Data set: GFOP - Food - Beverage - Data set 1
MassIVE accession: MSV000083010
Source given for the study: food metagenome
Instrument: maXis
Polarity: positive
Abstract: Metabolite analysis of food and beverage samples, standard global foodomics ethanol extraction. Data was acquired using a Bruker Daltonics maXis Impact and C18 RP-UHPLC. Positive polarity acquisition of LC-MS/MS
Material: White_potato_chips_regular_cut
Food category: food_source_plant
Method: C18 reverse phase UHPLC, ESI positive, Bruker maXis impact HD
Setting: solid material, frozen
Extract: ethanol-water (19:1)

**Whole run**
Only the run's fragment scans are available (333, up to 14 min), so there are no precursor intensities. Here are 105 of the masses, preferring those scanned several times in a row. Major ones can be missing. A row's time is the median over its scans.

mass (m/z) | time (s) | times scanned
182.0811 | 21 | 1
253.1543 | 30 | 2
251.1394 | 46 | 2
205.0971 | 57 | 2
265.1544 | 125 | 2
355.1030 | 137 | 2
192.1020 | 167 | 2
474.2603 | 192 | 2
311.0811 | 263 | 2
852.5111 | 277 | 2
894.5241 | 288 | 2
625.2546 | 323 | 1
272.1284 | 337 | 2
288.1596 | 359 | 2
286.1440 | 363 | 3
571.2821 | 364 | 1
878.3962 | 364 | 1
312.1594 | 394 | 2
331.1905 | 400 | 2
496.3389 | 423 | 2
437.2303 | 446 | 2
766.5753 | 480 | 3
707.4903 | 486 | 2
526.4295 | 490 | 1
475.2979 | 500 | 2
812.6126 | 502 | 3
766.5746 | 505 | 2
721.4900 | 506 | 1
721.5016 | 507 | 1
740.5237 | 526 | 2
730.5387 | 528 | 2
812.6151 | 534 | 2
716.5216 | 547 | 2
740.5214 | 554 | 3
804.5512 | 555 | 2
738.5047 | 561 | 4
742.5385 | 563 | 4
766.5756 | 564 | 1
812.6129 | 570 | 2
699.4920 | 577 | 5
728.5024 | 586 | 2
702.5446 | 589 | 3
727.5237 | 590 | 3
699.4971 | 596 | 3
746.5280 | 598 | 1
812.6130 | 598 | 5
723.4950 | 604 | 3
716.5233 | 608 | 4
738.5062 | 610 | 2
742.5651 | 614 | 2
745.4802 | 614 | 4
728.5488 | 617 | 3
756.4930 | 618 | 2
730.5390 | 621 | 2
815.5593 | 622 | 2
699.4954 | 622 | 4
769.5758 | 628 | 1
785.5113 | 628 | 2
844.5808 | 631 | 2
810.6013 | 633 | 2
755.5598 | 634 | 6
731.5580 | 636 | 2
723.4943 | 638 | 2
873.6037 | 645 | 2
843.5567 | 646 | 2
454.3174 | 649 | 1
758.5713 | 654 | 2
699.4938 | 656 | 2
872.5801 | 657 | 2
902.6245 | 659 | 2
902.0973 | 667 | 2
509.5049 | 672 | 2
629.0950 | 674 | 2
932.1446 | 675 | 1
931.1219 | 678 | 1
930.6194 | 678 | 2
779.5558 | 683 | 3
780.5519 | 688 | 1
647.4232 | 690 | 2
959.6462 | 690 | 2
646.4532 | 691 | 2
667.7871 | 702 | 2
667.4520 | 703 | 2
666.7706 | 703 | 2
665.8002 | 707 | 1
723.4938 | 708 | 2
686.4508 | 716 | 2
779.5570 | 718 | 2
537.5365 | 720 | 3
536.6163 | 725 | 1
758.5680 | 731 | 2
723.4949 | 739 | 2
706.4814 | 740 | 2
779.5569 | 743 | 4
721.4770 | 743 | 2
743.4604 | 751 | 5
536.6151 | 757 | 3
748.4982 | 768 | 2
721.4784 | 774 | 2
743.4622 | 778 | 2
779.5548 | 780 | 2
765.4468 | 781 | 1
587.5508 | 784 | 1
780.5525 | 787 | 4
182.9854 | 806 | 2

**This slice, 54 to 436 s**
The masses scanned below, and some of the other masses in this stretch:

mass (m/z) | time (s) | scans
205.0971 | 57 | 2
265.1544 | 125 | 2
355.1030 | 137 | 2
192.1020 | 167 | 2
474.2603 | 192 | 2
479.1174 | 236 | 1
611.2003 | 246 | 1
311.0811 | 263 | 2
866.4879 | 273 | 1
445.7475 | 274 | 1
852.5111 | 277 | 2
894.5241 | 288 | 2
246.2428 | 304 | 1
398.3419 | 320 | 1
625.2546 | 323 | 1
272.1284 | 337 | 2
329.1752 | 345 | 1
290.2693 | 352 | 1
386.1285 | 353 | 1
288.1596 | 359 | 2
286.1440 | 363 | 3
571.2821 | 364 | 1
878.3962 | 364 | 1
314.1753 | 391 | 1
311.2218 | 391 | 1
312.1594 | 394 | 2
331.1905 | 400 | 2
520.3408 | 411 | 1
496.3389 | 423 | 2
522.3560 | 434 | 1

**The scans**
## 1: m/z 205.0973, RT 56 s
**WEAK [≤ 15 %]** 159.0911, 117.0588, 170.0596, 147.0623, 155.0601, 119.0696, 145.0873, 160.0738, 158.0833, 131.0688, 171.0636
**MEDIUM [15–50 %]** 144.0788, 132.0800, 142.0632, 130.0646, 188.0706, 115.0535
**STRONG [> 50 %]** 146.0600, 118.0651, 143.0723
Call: Neutral formula C11H12N2O2 ([M+H]+); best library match Tryptophan, SMILES NC(Cc1c[nH]c2ccccc12)C(=O)O. Class: Indoles and derivatives.
Annotated peaks:
- 188.0706 = C11H10NO2+ (loss of NH3)
- 170.0596 = C11H8NO+ (loss of H2O + NH3)
- 159.0911 = C10H11N2+ tryptophan immonium
- 146.0600 = C9H8NO+ (loss of C2H5NO)
- 143.0723 = C10H9N+•
- 132.0800 = C9H10N+ (loss of C2H3NO2)
- 130.0646 = C9H8N+ indolylmethyl (quinolinium)
- 118.0651 = C8H8N+ (loss of C3H5NO2)
- 115.0535 = C9H7+ (loss of C2H6N2O2)

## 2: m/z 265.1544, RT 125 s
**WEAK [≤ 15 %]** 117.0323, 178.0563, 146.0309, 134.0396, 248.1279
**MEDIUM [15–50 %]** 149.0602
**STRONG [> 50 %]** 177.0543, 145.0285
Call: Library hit: Feruloylputrescine; C14H20N2O3; [M+H]+; COc1cc(C=CC(=O)NCCCCN)ccc1O. Stereochemistry is not determined. Belongs to Cinnamic acids and derivatives.
Annotated peaks:
- 248.1279 = C14H18NO3+ (loss of NH3)
- 177.0543 = C10H9O3+ feruloyl acylium
- 149.0602 = C9H9O2+ (loss of C5H12N2O)
- 145.0285 = C9H5O2+

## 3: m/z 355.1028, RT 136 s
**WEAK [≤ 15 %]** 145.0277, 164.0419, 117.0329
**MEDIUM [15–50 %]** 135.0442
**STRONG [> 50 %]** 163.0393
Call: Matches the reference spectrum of Chlorogenic Acid. Formula C16H18O9, ion [M+H]+, structure O=C(C=Cc1ccc(O)c(O)c1)OC1CC(O)(C(=O)O)CC(O)C1O. Ambiguous: Cryptochlorogenic acid (O=C(C=Cc1ccc(O)c(O)c1)OC1C(O)CC(O)(C(=O)O)CC1O) fits too. Class: Organooxygen compounds.
Annotated peaks:
- 163.0393 = C9H7O3+ (loss of C7H12O6)
- 145.0277 = C9H5O2+
- 135.0442 = C8H7O2+
- 117.0329 = C8H5O+

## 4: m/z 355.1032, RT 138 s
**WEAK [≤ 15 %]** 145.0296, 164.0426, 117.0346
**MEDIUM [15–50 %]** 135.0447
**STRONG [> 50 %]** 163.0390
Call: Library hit: Chlorogenic Acid; C16H18O9; [M+H]+; O=C(C=Cc1ccc(O)c(O)c1)OC1CC(O)(C(=O)O)CC(O)C1O. The isomer Cryptochlorogenic acid (O=C(C=Cc1ccc(O)c(O)c1)OC1C(O)CC(O)(C(=O)O)CC1O) fits about as well. Class: Organic oxygen compounds / Organooxygen compounds.
Annotated peaks:
- 163.0390 = C9H7O3+ (loss of C7H12O6)
- 135.0447 = C8H7O2+

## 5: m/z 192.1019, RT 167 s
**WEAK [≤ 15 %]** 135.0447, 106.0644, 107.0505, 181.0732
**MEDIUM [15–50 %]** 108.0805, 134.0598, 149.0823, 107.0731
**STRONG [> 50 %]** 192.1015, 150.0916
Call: Composition C11H14NO2+; not identified further. Estimated probability 1.00. Class: Pyridines and derivatives.
Annotated peaks:
- 192.1015 = precursor
- 150.0916 = C9H12NO+ (loss of C2H2O)
- 135.0447 = C8H7O2+ (loss of C3H7N)
- 134.0598 = C8H8NO+ (loss of C3H6O)
- 108.0805 = C7H10N+ (loss of C4H4O2)
- 107.0731 = C7H9N+•
- 106.0644 = C7H8N+ (loss of C4H6O2)

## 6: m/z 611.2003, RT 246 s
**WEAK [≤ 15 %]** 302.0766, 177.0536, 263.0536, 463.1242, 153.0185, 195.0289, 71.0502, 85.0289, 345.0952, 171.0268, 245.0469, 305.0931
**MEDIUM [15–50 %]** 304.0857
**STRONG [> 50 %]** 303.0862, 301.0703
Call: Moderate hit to Hesperidin, COc1ccc(C2CC(=O)c3c(O)cc(OC4OC(COC5OC(C)C(O)C(O)C5O)C(O)C(O)C4O)cc3O2)cc1O; C28H34O15 as [M+H]+. The formula is firmer than the structure. The isomer Neohesperidin (COc1ccc(C2CC(=O)c3c(O)cc(OC4OC(CO)C(O)C(O)C4OC4OC(C)C(O)C(O)C4O)cc3O2)cc1O) fits about as well. Belongs to Flavonoids.
Annotated peaks:
- 345.0952 = C18H17O7+
- 303.0862 = C16H15O6+
- 301.0703 = C16H13O6+
- 263.0536 = C13H11O6+
- 195.0289 = C9H7O5+
- 177.0536 = C10H9O3+
- 153.0185 = C7H5O4+
- 85.0289 = C4H5O2+

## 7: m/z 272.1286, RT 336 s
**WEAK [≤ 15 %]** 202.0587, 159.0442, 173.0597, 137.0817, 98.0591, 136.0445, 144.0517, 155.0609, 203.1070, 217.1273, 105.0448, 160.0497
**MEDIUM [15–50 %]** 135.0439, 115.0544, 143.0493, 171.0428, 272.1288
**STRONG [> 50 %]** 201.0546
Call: Piperyline, C16H17NO3, [M+H]+, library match (level 2). SMILES O=C(C=CC=Cc1ccc2c(c1)OCO2)N1CCCC1 No standard was run, so an isomer is possible. Compound class: Organoheterocyclic compounds / Benzodioxoles.
Annotated peaks:
- 272.1288 = precursor
- 201.0546 = C12H9O3+ (loss of C4H9N)
- 173.0597 = C11H9O2+ (loss of C5H9NO)
- 159.0442 = C10H7O2+ (loss of C6H11NO)
- 143.0493 = C10H7O+ (loss of C6H11NO2)
- 135.0439 = C8H7O2+ (loss of C8H11NO)
- 115.0544 = C9H7+ (loss of C7H11NO3)
- 98.0591 = C5H8NO+ (loss of C11H10O2)

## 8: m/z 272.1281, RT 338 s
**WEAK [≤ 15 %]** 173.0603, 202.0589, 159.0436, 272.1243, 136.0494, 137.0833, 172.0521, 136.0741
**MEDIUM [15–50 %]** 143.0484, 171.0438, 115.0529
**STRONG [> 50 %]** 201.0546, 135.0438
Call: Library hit: Piperyline; C16H17NO3; [M+H]+; O=C(C=CC=Cc1ccc2c(c1)OCO2)N1CCCC1. (Organoheterocyclic compounds > Benzodioxoles).
Annotated peaks:
- 201.0546 = C12H9O3+ (loss of C4H9N)
- 173.0603 = C11H9O2+ (loss of C5H9NO)
- 171.0438 = C11H7O2+ (loss of C5H11NO)
- 159.0436 = C10H7O2+ (loss of C6H11NO)
- 143.0484 = C10H7O+ (loss of C6H11NO2)
- 135.0438 = C8H7O2+ (loss of C8H11NO)

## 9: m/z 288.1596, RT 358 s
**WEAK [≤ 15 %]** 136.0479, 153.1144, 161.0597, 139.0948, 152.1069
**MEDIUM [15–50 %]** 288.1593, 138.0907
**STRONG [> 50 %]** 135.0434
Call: Level 2: Piperanine | C17H21NO3 | [M+H]+ | O=C(C=CCCc1ccc2c(c1)OCO2)N1CCCCC1. (Benzodioxoles).
Annotated peaks:
- 288.1593 = precursor
- 161.0597 = C10H9O2+ (loss of C7H13NO)
- 152.1069 = C9H14NO+ (loss of C8H8O2)
- 138.0907 = C8H12NO+ (loss of C9H10O2)
- 135.0434 = C8H7O2+ methylenedioxybenzyl or methoxybenzoyl

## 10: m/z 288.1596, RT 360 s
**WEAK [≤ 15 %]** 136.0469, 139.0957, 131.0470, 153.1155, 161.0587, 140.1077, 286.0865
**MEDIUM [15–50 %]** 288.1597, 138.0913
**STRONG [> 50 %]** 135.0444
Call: Level 2: Piperanine | C17H21NO3 | [M+H]+ | O=C(C=CCCc1ccc2c(c1)OCO2)N1CCCCC1. Compound class: Organoheterocyclic compounds > Benzodioxoles.
Annotated peaks:
- 288.1597 = precursor
- 161.0587 = C10H9O2+ (loss of C7H13NO)
- 140.1077 = C8H14NO+ (loss of C9H8O2)
- 138.0913 = C8H12NO+ (loss of C9H10O2)
- 135.0444 = C8H7O2+ methylenedioxybenzyl or methoxybenzoyl

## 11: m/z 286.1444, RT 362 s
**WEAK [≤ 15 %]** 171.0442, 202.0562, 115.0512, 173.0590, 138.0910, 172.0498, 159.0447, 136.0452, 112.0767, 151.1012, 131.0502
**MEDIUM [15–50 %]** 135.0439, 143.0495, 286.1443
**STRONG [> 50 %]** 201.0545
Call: Neutral formula C17H19NO3 ([M+H]+); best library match Piperine, SMILES C1CCCN(C(=O)C=CC=Cc2ccc3c(c2)OCO3)C1. Belongs to Alkaloids and derivatives.
Annotated peaks:
- 286.1443 = precursor
- 201.0545 = C12H9O3+ (loss of C5H11N)
- 173.0590 = C11H9O2+ (loss of C6H11NO)
- 171.0442 = C11H7O2+ (loss of C6H13NO)
- 159.0447 = C10H7O2+ (loss of C7H13NO)
- 143.0495 = C10H7O+ (loss of C7H13NO2)
- 135.0439 = C8H7O2+ (loss of C9H13NO)

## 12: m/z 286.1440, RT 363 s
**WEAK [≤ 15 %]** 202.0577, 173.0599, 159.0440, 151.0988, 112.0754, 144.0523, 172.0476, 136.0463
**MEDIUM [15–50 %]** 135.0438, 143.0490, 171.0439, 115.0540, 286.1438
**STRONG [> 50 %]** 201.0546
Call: Level 2: Piperine | C17H19NO3 | [M+H]+ | O=C(C=CC=Cc1ccc2c(c1)OCO2)N1CCCCC1. (Alkaloids and derivatives).
Annotated peaks:
- 286.1438 = precursor
- 201.0546 = C12H9O3+ (loss of C5H11N)
- 173.0599 = C11H9O2+ (loss of C6H11NO)
- 171.0439 = C11H7O2+ (loss of C6H13NO)
- 159.0440 = C10H7O2+ (loss of C7H13NO)
- 143.0490 = C10H7O+ (loss of C7H13NO2)
- 135.0438 = C8H7O2+ (loss of C9H13NO)
- 115.0540 = C9H7+ (loss of C8H13NO3)
- 112.0754 = C6H10NO+ (loss of C11H10O2)

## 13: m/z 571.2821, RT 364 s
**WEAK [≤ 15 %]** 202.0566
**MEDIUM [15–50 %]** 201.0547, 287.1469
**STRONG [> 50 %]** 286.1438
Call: Appears at about the same time as scan 11, and the two masses fit one molecule, C17H19NO3, as [M+H]+ there and [2M+H]+ here. So this ion is probably C34H39N2O6+.
Annotated peaks:
- 286.1438 = C17H20NO3+
- 201.0547 = C12H9O3+

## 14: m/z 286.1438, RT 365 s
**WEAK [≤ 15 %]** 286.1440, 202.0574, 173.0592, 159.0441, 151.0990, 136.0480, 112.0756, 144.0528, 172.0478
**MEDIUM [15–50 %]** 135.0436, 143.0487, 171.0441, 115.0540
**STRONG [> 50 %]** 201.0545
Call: [M+H]+, C17H19NO3, O=C(C=CC=Cc1ccc2c(c1)OCO2)N1CCCCC1, Piperine [level 2]. Compound class: Alkaloids and derivatives.
Annotated peaks:
- 286.1440 = precursor
- 201.0545 = C12H9O3+ (loss of C5H11N)
- 173.0592 = C11H9O2+ (loss of C6H11NO)
- 171.0441 = C11H7O2+ (loss of C6H13NO)
- 159.0441 = C10H7O2+ (loss of C7H13NO)
- 143.0487 = C10H7O+ (loss of C7H13NO2)
- 135.0436 = C8H7O2+ (loss of C9H13NO)
- 115.0540 = C9H7+ (loss of C8H13NO3)
- 112.0756 = C6H10NO+ (loss of C11H10O2)

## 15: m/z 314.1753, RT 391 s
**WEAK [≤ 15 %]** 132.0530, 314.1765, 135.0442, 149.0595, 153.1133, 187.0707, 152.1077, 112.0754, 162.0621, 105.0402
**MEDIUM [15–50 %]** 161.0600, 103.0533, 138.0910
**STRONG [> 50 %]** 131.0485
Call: Composition C19H24NO3+; not identified further. Estimated probability 1.00. Class: Benzodioxoles.
Annotated peaks:
- 314.1765 = precursor
- 161.0600 = C10H9O2+ (loss of C9H15NO)
- 149.0595 = C9H9O2+ (loss of C10H15NO)
- 138.0910 = C8H12NO+ (loss of C11H12O2)
- 135.0442 = C8H7O2+ (loss of C11H17NO)
- 131.0485 = C9H7O+ (loss of C10H17NO2)
- 103.0533 = C8H7+

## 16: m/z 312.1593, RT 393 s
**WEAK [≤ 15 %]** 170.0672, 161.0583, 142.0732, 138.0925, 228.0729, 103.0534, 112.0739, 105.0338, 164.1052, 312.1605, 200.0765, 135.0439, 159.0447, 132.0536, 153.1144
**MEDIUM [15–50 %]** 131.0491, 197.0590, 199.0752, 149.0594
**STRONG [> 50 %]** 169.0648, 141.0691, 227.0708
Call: Composition C19H22NO3+; not identified further. Estimated probability 1.00. Class: Benzodioxoles.
Annotated peaks:
- 312.1605 = precursor
- 227.0708 = C14H11O3+ (loss of C5H11N)
- 199.0752 = C13H11O2+ (loss of C6H11NO)
- 197.0590 = C13H9O2+ (loss of C6H13NO)
- 169.0648 = C12H9O+ (loss of C7H13NO2)
- 149.0594 = C9H9O2+ (loss of C10H13NO)
- 141.0691 = C11H9+ (loss of C8H13NO3)
- 131.0491 = C9H7O+ (loss of C10H15NO2)
- 105.0338 = C7H5O+
- 103.0534 = C8H7+

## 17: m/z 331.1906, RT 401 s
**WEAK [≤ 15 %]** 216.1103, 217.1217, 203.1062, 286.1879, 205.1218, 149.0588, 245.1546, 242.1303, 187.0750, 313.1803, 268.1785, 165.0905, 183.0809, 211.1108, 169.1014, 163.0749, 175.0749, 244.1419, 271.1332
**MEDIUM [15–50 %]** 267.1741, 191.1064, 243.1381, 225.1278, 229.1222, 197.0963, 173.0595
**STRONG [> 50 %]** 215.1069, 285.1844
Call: Neutral formula C20H26O4 ([M+H]+); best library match carnosol, SMILES CC(C)c1cc2c(c(O)c1O)C13CCCC(C)(C)C1CC2OC3=O. Regioisomers cannot be ruled out by MS2. Compound class: Prenol lipids.
Annotated peaks:
- 313.1803 = C20H25O3+ (loss of H2O)
- 285.1844 = C19H25O2+ (loss of CH2O2)
- 271.1332 = C17H19O3+ (loss of C3H8O)
- 267.1741 = C19H23O+ (loss of CH2O2 + H2O)
- 243.1381 = C16H19O2+ (loss of C4H8O2)
- 229.1222 = C15H17O2+ (loss of C5H10O2)
- 225.1278 = C16H17O+ (loss of C4H10O3)
- 217.1217 = C14H17O2+ (loss of C6H10O2)
- 215.1069 = C14H15O2+ (loss of C6H12O2)
- 211.1108 = C15H15O+ (loss of C5H12O3)
- 205.1218 = C13H17O2+ (loss of C7H10O2)
- 203.1062 = C13H15O2+ (loss of C7H12O2)
- 197.0963 = C14H13O+ (loss of C6H14O3)
- 191.1064 = C12H15O2+ (loss of C8H12O2)
- 187.0750 = C12H11O2+ (loss of C8H16O2)
- 183.0809 = C13H11O+ (loss of C7H16O3)
- 175.0749 = C11H11O2+ (loss of C9H16O2)
- 173.0595 = C11H9O2+ (loss of C9H18O2)
- 169.1014 = C13H13+ (loss of C7H14O4)
- 165.0905 = C10H13O2+ (loss of C10H14O2)
- 149.0588 = C9H9O2+ (loss of C11H18O2)

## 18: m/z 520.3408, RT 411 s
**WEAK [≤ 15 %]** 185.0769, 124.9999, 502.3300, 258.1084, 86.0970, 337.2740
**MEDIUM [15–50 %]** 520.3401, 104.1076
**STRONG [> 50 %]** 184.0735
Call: [M+H]+ of LPC 18:2, C26H50NO7P (rule-based lipid annotation).
Annotated peaks:
- 520.3401 = precursor
- 502.3300 = C26H49NO6P+ (loss of H2O)
- 184.0735 = C5H15NO4P+
- 124.9999 = C2H6O4P+
- 104.1076 = C5H14NO+

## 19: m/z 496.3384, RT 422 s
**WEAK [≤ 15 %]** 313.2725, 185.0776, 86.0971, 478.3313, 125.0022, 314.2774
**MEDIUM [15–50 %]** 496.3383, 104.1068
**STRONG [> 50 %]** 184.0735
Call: [M+H]+ of LPC 16:0, C24H50NO7P (rule-based lipid annotation).
Annotated peaks:
- 496.3383 = precursor
- 313.2725 = C19H37O3+ (loss of C5H14NO4P)
- 184.0735 = C5H15NO4P+
- 104.1068 = C5H14NO+
- 86.0971 = C5H12N+

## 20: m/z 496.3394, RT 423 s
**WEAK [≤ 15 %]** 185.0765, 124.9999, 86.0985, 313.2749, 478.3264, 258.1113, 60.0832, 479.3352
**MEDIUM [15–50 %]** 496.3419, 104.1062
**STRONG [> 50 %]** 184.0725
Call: Fragments are those of a lysophosphatidylcholine. Mass fits LPC 16:0, C24H50NO7P, as [M+H]+. The spectrum gives chain length, not branching or attachment site.
Annotated peaks:
- 496.3419 = precursor
- 184.0725 = C5H15NO4P+
- 124.9999 = C2H6O4P+
- 104.1062 = C5H14NO+

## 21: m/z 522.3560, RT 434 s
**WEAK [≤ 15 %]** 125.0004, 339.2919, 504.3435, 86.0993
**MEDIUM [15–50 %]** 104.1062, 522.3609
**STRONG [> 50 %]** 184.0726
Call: [M+H]+ of LPC 18:1, C26H52NO7P (rule-based lipid annotation). The chain is known only by its carbons and double bonds.
Annotated peaks:
- 522.3609 = precursor
- 504.3435 = C26H51NO6P+ (loss of H2O)
- 184.0726 = C5H15NO4P+
- 125.0004 = C2H6O4P+
- 104.1062 = C5H14NO+

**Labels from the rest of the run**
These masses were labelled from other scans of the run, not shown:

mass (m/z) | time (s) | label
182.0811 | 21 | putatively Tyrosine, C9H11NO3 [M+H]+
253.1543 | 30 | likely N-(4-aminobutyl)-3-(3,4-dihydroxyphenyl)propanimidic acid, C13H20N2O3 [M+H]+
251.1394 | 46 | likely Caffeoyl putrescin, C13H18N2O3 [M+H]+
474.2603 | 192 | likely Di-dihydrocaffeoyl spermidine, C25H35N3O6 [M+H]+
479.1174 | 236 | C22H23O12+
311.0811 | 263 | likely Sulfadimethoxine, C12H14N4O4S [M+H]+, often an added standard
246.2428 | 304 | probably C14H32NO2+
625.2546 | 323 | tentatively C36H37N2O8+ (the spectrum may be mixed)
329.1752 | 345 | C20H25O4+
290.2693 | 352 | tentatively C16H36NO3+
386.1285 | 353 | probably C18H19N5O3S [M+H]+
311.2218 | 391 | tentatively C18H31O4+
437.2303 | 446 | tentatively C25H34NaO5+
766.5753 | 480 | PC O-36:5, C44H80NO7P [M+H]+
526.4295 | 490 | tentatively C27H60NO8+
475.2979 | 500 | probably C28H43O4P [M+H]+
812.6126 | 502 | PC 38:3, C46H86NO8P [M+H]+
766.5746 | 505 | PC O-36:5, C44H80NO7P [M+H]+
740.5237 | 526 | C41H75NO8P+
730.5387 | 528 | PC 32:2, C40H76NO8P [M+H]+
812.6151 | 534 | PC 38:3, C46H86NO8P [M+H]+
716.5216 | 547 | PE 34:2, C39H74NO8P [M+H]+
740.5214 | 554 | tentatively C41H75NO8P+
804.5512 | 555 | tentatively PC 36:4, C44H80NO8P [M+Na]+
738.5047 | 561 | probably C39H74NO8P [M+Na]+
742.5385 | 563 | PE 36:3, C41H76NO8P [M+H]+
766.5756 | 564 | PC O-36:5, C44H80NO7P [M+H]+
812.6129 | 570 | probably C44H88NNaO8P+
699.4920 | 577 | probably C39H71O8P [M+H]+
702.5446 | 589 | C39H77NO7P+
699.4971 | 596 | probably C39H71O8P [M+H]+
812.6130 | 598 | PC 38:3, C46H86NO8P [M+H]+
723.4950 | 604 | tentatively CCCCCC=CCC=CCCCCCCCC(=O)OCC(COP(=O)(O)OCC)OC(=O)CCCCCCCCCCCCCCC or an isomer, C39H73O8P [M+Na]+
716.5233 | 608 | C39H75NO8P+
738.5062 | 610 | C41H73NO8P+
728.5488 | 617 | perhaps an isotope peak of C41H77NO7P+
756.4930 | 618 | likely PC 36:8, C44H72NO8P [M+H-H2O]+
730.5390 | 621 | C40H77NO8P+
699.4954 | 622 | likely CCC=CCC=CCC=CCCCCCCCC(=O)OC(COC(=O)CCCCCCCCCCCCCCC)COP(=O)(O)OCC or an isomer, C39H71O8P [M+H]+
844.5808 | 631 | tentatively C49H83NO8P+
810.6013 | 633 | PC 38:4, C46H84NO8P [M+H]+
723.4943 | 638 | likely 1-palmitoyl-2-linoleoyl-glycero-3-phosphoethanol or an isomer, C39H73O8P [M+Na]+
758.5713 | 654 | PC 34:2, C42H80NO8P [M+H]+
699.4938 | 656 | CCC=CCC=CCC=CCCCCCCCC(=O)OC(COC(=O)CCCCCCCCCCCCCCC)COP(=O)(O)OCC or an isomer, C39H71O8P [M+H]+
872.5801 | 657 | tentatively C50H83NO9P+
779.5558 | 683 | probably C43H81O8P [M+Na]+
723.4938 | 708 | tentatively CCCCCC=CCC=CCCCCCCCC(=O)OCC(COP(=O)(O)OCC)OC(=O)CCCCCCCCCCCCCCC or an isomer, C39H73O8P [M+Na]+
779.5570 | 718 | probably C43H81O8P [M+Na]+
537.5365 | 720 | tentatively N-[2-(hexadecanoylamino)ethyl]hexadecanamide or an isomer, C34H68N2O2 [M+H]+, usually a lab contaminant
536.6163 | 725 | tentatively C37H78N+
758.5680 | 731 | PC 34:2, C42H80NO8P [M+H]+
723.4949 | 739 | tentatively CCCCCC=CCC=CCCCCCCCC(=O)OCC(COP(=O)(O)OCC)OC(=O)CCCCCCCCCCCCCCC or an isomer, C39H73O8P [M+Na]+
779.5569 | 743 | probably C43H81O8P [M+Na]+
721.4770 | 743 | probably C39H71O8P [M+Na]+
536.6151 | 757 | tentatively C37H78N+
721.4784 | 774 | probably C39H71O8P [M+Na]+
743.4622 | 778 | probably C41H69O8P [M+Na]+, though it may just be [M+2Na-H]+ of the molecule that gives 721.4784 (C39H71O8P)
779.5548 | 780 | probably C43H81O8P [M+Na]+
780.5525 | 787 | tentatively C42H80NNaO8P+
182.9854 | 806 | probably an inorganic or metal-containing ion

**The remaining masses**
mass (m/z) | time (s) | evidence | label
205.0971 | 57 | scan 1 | putatively Tryptophan, C11H12N2O2 [M+H]+
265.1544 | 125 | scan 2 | putatively Feruloylputrescine, C14H20N2O3 [M+H]+
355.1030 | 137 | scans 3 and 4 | putatively Chlorogenic Acid or an isomer, C16H18O9 [M+H]+
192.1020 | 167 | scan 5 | C11H14NO2+
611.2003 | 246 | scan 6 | tentatively Hesperidin or an isomer, C28H34O15 [M+H]+
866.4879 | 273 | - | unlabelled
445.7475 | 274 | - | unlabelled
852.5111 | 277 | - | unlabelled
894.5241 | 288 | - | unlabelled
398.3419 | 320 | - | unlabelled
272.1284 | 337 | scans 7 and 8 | putatively Piperyline, C16H17NO3 [M+H]+
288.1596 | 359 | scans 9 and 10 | putatively Piperanine, C17H21NO3 [M+H]+
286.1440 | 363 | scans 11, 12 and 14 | putatively Piperine, C17H19NO3 [M+H]+
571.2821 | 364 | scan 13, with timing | probably [2M+H]+ of the molecule that gives 286.1440 (putatively Piperine)
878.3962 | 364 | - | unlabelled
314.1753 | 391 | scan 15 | C19H24NO3+
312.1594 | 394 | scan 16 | C19H22NO3+
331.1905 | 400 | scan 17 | putatively carnosol, C20H26O4 [M+H]+
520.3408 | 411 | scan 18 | LPC 18:2, C26H50NO7P [M+H]+
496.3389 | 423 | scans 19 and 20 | LPC 16:0, C24H50NO7P [M+H]+
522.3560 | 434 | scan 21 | LPC 18:1, C26H52NO7P [M+H]+
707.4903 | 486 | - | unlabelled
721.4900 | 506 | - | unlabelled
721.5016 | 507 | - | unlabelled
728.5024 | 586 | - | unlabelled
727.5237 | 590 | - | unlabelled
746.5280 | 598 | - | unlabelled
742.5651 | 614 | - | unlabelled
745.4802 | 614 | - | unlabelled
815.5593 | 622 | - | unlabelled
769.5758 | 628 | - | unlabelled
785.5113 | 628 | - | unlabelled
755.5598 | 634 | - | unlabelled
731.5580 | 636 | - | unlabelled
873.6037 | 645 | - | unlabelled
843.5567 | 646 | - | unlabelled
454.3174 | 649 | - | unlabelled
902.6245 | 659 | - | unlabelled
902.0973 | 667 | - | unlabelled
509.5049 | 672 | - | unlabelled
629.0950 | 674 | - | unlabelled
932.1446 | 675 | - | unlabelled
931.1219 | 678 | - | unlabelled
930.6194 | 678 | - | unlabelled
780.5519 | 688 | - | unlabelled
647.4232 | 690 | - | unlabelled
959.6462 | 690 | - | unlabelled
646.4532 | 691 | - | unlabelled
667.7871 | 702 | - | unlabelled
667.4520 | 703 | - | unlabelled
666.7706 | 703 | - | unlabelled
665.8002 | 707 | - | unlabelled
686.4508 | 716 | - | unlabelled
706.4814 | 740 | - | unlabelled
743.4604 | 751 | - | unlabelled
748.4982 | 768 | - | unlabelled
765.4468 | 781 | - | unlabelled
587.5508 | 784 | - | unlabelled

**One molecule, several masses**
- At 363 s, 2 masses probably come from one molecule, putatively Piperine (C17H19NO3): 286.1440 [M+H]+ and 571.2821 [2M+H]+.